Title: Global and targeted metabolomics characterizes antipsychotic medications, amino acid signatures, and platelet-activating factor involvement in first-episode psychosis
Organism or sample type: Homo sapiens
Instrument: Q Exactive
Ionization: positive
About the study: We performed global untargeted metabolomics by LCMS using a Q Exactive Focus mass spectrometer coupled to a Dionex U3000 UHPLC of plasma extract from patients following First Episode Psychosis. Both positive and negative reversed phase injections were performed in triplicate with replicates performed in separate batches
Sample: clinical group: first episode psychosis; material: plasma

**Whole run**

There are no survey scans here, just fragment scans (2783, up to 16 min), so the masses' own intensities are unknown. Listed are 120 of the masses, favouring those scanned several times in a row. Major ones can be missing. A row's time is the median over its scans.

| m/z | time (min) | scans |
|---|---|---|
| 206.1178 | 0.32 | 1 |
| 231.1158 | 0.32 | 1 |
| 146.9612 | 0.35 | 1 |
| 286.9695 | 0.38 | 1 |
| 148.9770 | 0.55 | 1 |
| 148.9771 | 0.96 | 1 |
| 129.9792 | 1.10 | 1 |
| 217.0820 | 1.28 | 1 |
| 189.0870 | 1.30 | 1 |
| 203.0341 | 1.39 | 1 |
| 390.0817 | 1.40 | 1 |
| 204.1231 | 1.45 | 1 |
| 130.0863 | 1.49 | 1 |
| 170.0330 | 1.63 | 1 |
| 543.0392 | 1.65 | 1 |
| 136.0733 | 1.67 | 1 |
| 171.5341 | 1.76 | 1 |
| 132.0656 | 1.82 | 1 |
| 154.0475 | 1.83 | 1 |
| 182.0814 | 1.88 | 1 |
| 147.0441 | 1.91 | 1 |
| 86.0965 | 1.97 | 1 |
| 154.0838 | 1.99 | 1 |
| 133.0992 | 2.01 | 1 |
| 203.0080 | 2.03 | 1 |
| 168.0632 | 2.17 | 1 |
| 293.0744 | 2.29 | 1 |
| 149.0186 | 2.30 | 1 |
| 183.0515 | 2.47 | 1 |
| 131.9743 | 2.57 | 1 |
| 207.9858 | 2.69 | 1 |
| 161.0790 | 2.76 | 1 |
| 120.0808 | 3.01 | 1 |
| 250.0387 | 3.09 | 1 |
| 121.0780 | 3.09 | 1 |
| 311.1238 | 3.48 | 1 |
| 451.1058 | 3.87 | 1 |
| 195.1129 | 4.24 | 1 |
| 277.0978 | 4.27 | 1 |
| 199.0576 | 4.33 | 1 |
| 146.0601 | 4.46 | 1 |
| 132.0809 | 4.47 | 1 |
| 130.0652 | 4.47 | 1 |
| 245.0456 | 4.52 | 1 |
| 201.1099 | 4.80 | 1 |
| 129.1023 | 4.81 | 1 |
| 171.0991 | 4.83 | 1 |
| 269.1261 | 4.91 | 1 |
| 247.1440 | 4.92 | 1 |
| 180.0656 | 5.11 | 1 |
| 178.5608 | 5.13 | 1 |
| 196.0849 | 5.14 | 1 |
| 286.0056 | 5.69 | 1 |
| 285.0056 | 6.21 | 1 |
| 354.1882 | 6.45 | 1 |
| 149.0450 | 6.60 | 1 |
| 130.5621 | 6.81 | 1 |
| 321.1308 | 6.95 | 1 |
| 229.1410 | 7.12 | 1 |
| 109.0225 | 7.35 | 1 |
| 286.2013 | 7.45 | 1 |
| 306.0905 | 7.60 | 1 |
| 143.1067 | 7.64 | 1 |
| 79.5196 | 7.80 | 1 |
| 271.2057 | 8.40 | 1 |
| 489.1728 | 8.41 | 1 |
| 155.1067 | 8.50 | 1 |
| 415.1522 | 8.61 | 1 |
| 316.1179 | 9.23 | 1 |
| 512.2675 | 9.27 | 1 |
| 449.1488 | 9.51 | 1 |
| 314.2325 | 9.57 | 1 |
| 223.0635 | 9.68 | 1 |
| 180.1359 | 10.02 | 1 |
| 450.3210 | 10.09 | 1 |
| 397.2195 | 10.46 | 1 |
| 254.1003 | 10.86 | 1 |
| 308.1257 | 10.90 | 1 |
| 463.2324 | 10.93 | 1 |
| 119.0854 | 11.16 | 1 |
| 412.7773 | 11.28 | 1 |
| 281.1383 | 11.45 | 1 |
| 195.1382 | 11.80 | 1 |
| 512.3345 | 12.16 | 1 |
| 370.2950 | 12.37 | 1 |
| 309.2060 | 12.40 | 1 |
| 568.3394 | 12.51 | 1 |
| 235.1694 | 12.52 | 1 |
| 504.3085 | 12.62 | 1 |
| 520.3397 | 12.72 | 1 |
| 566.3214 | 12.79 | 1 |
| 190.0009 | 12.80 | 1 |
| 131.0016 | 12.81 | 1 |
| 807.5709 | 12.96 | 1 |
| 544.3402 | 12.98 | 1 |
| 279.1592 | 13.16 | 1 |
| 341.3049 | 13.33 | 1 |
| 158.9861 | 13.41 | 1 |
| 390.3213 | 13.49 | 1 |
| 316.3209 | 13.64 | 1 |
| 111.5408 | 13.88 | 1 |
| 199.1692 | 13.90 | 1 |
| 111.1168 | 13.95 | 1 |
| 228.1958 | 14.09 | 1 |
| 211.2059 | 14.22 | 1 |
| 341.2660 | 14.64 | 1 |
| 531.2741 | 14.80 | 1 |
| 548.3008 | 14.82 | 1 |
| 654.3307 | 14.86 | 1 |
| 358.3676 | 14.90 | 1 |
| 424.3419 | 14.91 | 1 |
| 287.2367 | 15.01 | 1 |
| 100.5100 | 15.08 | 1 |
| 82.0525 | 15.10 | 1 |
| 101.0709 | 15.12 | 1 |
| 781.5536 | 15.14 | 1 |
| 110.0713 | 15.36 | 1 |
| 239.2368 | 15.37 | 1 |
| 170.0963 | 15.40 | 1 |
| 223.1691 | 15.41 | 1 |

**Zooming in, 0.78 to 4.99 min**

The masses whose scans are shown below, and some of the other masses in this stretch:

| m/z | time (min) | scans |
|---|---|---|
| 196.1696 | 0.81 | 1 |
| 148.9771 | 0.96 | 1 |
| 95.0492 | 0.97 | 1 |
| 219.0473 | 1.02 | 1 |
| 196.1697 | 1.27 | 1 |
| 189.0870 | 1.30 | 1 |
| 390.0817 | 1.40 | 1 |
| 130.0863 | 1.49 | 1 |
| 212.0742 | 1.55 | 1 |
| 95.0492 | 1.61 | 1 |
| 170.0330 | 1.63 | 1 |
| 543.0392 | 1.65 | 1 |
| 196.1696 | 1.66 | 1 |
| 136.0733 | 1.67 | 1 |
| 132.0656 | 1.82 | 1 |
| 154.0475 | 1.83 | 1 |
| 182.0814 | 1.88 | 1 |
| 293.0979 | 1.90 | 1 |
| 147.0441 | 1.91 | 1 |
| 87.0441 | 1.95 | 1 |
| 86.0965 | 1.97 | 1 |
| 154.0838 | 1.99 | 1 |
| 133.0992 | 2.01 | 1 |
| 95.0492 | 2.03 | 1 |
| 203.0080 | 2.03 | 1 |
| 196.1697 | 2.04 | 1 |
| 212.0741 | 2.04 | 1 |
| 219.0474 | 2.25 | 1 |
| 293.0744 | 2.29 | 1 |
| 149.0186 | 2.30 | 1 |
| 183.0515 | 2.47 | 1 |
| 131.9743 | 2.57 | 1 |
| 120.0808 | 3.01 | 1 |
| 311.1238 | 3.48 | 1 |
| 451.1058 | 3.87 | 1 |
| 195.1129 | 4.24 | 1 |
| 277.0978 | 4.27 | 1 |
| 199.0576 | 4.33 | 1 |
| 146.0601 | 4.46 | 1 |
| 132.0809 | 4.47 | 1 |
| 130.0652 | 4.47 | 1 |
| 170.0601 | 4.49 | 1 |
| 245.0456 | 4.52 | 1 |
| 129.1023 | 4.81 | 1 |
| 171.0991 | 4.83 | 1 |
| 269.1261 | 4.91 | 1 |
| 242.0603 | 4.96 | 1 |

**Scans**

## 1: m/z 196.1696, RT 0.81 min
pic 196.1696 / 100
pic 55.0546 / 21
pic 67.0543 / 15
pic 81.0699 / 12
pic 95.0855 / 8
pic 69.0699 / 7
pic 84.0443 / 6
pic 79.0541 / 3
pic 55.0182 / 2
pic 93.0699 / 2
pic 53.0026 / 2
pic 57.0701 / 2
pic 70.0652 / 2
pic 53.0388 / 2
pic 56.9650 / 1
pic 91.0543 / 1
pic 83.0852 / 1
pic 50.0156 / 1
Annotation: Ion C12H22NO+, likely [M+H]+ of C12H21NO; structure open. Estimated probability 0.75.
Ranked candidates for C12H21NO [M+H]+: 5-[(E)-oct-1-enyl]pyrrolidin-2-one, CCCCCCC=CC1CCC(=O)N1 0.17; not listed 0.83
Fragment ions: 53.0026: C3HO+; 53.0388: C4H5+; 55.0182: C3H3O+; 55.0546: C4H7+; 57.0701: C4H9+; 67.0543: C5H7+; 69.0699: C5H9+; 70.0652: C4H8N+; 79.0541: C6H7+; 81.0699: C6H9+; 83.0852: C6H11+; 84.0443: C4H6NO+; 91.0543: C7H7+; 93.0699: C7H9+; 95.0855: C7H11+; 196.1696: C12H22NO+ (precursor)

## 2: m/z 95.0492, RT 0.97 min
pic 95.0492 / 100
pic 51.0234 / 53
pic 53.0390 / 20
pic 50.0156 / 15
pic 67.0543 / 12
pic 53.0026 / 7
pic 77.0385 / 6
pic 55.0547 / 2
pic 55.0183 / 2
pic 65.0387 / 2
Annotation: Ion formula C6H7O+; adduct and structure open. Estimated probability 1.00. Likely class: Phenols.
Fragment ions: 50.0156: C4H2+•; 51.0234: C4H3+ loss of C2H4O; 53.0026: C3HO+ loss of C3H6; 53.0390: C4H5+ loss of C2H2O; 55.0183: C3H3O+ loss of C3H4; 67.0543: C5H7+ loss of CO; 77.0385: C6H5+ loss of H2O; 95.0492: C6H7O+ (precursor)

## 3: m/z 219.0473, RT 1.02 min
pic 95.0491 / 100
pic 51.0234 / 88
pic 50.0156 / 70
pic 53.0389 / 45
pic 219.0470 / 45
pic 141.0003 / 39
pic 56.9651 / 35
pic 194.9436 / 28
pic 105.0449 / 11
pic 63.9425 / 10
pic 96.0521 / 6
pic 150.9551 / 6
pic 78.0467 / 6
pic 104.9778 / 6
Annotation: Ion formula C12H11O2S+; adduct and structure open. Estimated probability 1.00. Likely class: Benzene and substituted derivatives.
Fragment ions: 50.0156: C4H2+•; 51.0234: C4H3+; 53.0389: C4H5+; 95.0491: C6H7O+; 141.0003: C6H5O2S+ loss of C6H6; 219.0470: C12H11O2S+ (precursor)

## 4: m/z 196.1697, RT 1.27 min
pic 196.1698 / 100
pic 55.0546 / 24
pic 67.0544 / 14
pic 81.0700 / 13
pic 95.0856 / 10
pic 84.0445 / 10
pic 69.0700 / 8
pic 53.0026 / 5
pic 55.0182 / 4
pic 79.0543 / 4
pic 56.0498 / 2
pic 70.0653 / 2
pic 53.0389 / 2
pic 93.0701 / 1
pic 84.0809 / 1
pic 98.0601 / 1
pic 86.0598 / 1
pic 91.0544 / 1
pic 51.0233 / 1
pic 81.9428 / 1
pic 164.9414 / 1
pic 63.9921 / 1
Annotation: Ion C12H22NO+, likely [M+H]+ of C12H21NO; structure open. Estimated probability 0.74.
Ranked candidates for C12H21NO [M+H]+: 5-[(E)-oct-1-enyl]pyrrolidin-2-one, CCCCCCC=CC1CCC(=O)N1 0.16; not listed 0.84
Fragment ions: 51.0233: C4H3+; 53.0026: C3HO+; 53.0389: C4H5+; 55.0182: C3H3O+; 55.0546: C4H7+; 56.0498: C3H6N+; 67.0544: C5H7+; 69.0700: C5H9+; 70.0653: C4H8N+; 79.0543: C6H7+; 81.0700: C6H9+; 84.0445: C4H6NO+; 84.0809: C5H10N+; 86.0598: C4H8NO+; 91.0544: C7H7+; 93.0701: C7H9+; 95.0856: C7H11+; 98.0601: C5H8NO+ loss of C7H14; 196.1698: C12H22NO+ (precursor)

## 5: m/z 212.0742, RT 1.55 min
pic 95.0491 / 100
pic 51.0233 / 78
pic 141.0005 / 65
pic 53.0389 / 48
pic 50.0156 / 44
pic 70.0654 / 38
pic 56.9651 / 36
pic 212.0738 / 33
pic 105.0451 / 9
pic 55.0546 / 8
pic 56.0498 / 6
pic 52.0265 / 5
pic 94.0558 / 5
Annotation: Best ion formula, uncertain: C10H14NO2S+. Estimated probability 0.54.
Ranked candidates for C10H13NO2S [M+H]+: 1-(benzenesulfonyl)pyrrolidine, O=S(=O)(c1ccccc1)N1CCCC1 0.44; not listed 0.56
Fragment ions: 50.0156: C4H2+•; 51.0233: C4H3+; 53.0389: C4H5+; 55.0546: C4H7+; 56.0498: C3H6N+; 70.0654: C4H8N+; 95.0491: C6H7O+; 141.0005: C6H5O2S+ loss of C4H9N; 212.0738: C10H14NO2S+ (precursor)

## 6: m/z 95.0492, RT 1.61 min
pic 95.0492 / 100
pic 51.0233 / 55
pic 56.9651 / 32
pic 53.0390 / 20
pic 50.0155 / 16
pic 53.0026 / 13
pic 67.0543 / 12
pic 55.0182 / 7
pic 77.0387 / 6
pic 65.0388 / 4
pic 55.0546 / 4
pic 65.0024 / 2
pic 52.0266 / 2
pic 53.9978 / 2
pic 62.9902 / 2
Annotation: Ion C6H7O+, likely [M+H]+ of C6H6O; structure open. Estimated probability 0.96. Likely class: Phenols.
Ranked candidates for C6H6O [M+H]+: Phenol, Oc1ccccc1 0.45; not listed 0.55
Fragment ions: 50.0155: C4H2+•; 51.0233: C4H3+ loss of C2H4O; 53.0026: C3HO+ loss of C3H6; 53.0390: C4H5+ loss of C2H2O; 55.0182: C3H3O+ loss of C3H4; 65.0024: C4HO+ loss of C2H6; 65.0388: C5H5+ loss of CH2O; 67.0543: C5H7+ loss of CO; 77.0387: C6H5+ loss of H2O; 95.0492: C6H7O+ (precursor)

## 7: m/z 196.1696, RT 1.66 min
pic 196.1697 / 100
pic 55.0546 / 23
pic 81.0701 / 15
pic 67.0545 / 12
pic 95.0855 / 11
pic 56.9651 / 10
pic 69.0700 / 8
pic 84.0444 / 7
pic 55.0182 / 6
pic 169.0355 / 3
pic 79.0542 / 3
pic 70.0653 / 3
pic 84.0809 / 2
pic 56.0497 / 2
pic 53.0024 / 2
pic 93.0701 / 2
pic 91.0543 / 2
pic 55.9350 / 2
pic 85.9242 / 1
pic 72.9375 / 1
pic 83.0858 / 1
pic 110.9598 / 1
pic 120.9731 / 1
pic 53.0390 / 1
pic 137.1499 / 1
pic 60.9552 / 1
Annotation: Ion C12H22NO+, likely [M+H]+ of C12H21NO; structure open. Estimated probability 0.81.
Fragment ions: 53.0024: C3HO+; 53.0390: C4H5+; 55.0182: C3H3O+; 55.0546: C4H7+; 56.0497: C3H6N+; 67.0545: C5H7+; 69.0700: C5H9+; 70.0653: C4H8N+; 79.0542: C6H7+; 81.0701: C6H9+; 83.0858: C6H11+; 84.0444: C4H6NO+; 84.0809: C5H10N+; 91.0543: C7H7+; 93.0701: C7H9+; 95.0855: C7H11+; 196.1697: C12H22NO+ (precursor)

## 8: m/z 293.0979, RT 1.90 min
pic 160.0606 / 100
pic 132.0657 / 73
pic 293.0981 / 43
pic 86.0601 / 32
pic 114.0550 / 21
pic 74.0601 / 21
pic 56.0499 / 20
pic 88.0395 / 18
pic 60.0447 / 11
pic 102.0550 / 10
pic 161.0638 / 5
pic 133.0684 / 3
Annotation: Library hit: EDTA; C10H16N2O8; [M+H]+; O=C(O)CN(CCN(CC(=O)O)CC(=O)O)CC(=O)O. Compound class: Organic acids and derivatives > Carboxylic acids and derivatives.
Fragment ions: 56.0499: C3H6N+; 60.0447: C2H6NO+; 74.0601: C3H8NO+; 86.0601: C4H8NO+; 88.0395: C3H6NO2+; 102.0550: C4H8NO2+; 114.0550: C5H8NO2+; 132.0657: C5H10NO3+; 160.0606: C6H10NO4+ (*CCN(CC(=O)O)CC(=O)O); 293.0981: C10H17N2O8+ (precursor)

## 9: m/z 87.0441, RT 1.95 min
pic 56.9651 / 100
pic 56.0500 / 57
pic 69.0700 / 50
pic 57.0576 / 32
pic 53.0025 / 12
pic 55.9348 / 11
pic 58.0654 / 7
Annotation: No confident match or formula.

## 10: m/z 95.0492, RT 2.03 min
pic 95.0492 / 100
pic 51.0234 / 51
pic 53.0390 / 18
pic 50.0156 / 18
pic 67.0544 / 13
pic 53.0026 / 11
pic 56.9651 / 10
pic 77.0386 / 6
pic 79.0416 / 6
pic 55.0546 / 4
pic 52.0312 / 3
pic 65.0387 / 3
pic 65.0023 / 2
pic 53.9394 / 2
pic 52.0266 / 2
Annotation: Ion formula C6H7O+; adduct and structure open. Estimated probability 1.00. Likely class: Phenols.
Fragment ions: 50.0156: C4H2+•; 51.0234: C4H3+ loss of C2H4O; 53.0026: C3HO+ loss of C3H6; 53.0390: C4H5+ loss of C2H2O; 65.0023: C4HO+ loss of C2H6; 65.0387: C5H5+ loss of CH2O; 67.0544: C5H7+ loss of CO; 77.0386: C6H5+ loss of H2O; 95.0492: C6H7O+ (precursor)

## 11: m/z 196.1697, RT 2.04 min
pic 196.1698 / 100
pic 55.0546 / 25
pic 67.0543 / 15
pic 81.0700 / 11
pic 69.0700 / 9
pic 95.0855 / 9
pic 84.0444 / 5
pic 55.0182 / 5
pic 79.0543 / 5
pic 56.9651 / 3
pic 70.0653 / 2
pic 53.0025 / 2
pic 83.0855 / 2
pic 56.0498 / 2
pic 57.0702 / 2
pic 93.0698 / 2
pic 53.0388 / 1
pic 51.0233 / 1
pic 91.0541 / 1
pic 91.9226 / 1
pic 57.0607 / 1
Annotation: Ion C12H22NO+, likely [M+H]+ of C12H21NO; structure open. Estimated probability 0.75.
Ranked candidates for C12H21NO [M+H]+: 5-[(E)-oct-1-enyl]pyrrolidin-2-one, CCCCCCC=CC1CCC(=O)N1 0.16; not listed 0.84
Fragment ions: 51.0233: C4H3+; 53.0025: C3HO+; 53.0388: C4H5+; 55.0182: C3H3O+; 55.0546: C4H7+; 56.0498: C3H6N+; 57.0702: C4H9+; 67.0543: C5H7+; 69.0700: C5H9+; 70.0653: C4H8N+; 79.0543: C6H7+; 81.0700: C6H9+; 83.0855: C6H11+; 84.0444: C4H6NO+; 91.0541: C7H7+; 93.0698: C7H9+; 95.0855: C7H11+; 196.1698: C12H22NO+ (precursor)

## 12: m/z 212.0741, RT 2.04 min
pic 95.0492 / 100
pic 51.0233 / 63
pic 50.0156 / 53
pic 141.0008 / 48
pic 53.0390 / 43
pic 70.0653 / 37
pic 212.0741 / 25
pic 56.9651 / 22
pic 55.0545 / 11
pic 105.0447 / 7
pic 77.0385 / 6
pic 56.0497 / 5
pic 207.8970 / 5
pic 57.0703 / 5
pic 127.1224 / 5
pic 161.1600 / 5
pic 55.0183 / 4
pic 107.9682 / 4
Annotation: Best ion formula, uncertain: C10H14NO2S+. Estimated probability 0.54.
Ranked candidates for C10H13NO2S [M+H]+: 1-(benzenesulfonyl)pyrrolidine, O=S(=O)(c1ccccc1)N1CCCC1 0.44; not listed 0.56
Fragment ions: 50.0156: C4H2+•; 51.0233: C4H3+; 53.0390: C4H5+; 55.0183: C3H3O+; 55.0545: C4H7+; 56.0497: C3H6N+; 57.0703: C4H9+; 70.0653: C4H8N+; 77.0385: C6H5+; 95.0492: C6H7O+; 141.0008: C6H5O2S+ loss of C4H9N; 212.0741: C10H14NO2S+ (precursor)

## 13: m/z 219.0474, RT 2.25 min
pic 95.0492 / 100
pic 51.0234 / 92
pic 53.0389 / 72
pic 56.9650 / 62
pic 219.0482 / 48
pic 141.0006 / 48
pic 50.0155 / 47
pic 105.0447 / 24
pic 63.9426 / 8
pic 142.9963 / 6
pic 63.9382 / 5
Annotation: Ion formula C12H11O2S+; adduct and structure open. Estimated probability 1.00. Likely class: Benzene and substituted derivatives.
Fragment ions: 50.0155: C4H2+•; 51.0234: C4H3+; 53.0389: C4H5+; 95.0492: C6H7O+; 141.0006: C6H5O2S+ loss of C6H6; 219.0482: C12H11O2S+ (precursor)

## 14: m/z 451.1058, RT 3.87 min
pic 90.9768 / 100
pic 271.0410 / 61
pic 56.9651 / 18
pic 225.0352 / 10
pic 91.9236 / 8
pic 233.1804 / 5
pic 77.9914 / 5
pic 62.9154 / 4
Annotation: Tentative formulas, best first: C20H18F3N4O3S+ 0.21.

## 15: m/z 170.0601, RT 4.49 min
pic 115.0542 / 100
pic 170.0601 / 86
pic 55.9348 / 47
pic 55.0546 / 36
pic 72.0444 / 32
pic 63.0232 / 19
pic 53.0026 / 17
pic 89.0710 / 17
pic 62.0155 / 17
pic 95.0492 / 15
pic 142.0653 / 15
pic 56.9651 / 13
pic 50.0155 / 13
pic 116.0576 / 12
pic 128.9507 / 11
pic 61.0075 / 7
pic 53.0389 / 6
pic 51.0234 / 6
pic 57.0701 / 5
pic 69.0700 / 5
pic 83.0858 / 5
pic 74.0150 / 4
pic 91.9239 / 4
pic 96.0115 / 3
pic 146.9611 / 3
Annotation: Ion formula C11H8NO+; adduct and structure open. Possibly formed in the source.

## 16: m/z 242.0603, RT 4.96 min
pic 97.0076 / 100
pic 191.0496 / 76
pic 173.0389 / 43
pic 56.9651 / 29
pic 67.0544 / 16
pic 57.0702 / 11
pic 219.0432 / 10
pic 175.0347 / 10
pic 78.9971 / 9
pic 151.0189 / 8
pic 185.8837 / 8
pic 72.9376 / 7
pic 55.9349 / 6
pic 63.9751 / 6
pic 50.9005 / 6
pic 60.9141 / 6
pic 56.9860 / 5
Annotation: Fragments with one fitting formula: 67.0544 C5H7+, 57.0702 C4H9+.

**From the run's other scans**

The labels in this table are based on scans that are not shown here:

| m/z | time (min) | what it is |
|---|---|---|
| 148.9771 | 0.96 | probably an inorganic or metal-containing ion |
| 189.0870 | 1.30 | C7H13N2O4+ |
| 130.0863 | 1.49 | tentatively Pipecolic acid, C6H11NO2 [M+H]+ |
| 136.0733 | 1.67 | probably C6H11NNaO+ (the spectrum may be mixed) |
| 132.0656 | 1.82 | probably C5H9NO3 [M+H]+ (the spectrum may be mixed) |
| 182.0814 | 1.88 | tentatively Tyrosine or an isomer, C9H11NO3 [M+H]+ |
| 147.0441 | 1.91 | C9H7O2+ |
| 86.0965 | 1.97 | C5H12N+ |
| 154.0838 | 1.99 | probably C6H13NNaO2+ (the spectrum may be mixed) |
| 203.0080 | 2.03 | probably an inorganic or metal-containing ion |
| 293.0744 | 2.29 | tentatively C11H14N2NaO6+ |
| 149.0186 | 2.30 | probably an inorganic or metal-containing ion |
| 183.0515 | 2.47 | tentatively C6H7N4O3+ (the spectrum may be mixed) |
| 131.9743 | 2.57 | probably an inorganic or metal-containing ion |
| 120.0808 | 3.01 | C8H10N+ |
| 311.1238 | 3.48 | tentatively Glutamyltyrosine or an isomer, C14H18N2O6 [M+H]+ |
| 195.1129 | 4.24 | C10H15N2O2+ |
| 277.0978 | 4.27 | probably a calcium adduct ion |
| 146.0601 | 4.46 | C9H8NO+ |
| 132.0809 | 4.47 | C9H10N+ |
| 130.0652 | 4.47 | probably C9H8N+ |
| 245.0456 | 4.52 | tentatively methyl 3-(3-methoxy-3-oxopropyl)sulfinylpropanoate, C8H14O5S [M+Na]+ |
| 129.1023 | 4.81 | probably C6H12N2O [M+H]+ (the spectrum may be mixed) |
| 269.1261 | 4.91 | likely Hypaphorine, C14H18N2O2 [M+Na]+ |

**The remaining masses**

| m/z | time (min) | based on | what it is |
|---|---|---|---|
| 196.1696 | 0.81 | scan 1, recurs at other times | probably C12H21NO [M+H]+ (perhaps background, or a peak's tail) |
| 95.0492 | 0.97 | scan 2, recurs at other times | C6H7O+ (perhaps background, or a peak's tail) |
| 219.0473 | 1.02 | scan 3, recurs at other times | C12H11O2S+ (perhaps background, or a peak's tail) |
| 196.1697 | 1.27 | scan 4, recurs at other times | probably C12H21NO [M+H]+ (perhaps background, or a peak's tail) |
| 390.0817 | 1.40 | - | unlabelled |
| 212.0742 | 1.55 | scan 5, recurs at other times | tentatively C10H14NO2S+ (perhaps background, or a peak's tail) |
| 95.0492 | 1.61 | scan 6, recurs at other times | probably C6H6O [M+H]+ (perhaps background, or a peak's tail) |
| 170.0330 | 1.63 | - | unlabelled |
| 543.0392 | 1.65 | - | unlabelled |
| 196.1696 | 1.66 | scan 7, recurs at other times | probably C12H21NO [M+H]+ (perhaps background, or a peak's tail) |
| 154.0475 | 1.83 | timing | probably [M+Na]+ of the molecule that gives 132.0656 (C5H9NO3) |
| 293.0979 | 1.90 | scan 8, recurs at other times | putatively EDTA, C10H16N2O8 [M+H]+, usually a lab contaminant (perhaps background, or a peak's tail) |
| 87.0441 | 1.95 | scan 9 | unlabelled |
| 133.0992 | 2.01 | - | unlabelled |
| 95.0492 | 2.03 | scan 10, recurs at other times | C6H7O+ (perhaps background, or a peak's tail) |
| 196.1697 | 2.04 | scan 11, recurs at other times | probably C12H21NO [M+H]+ (perhaps background, or a peak's tail) |
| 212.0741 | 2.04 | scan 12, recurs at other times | tentatively C10H14NO2S+ (perhaps background, or a peak's tail) |
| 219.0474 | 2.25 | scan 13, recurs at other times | C12H11O2S+ (perhaps background, or a peak's tail) |
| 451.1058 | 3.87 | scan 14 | unlabelled |
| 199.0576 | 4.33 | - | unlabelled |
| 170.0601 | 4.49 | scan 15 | probably C11H8NO+ |
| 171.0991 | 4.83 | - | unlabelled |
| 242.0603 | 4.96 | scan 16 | unlabelled |

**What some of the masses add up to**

- At 1.82 min, 2 masses probably come from one molecule, C5H9NO3: 132.0656 [M+H]+ and 154.0475 [M+Na]+.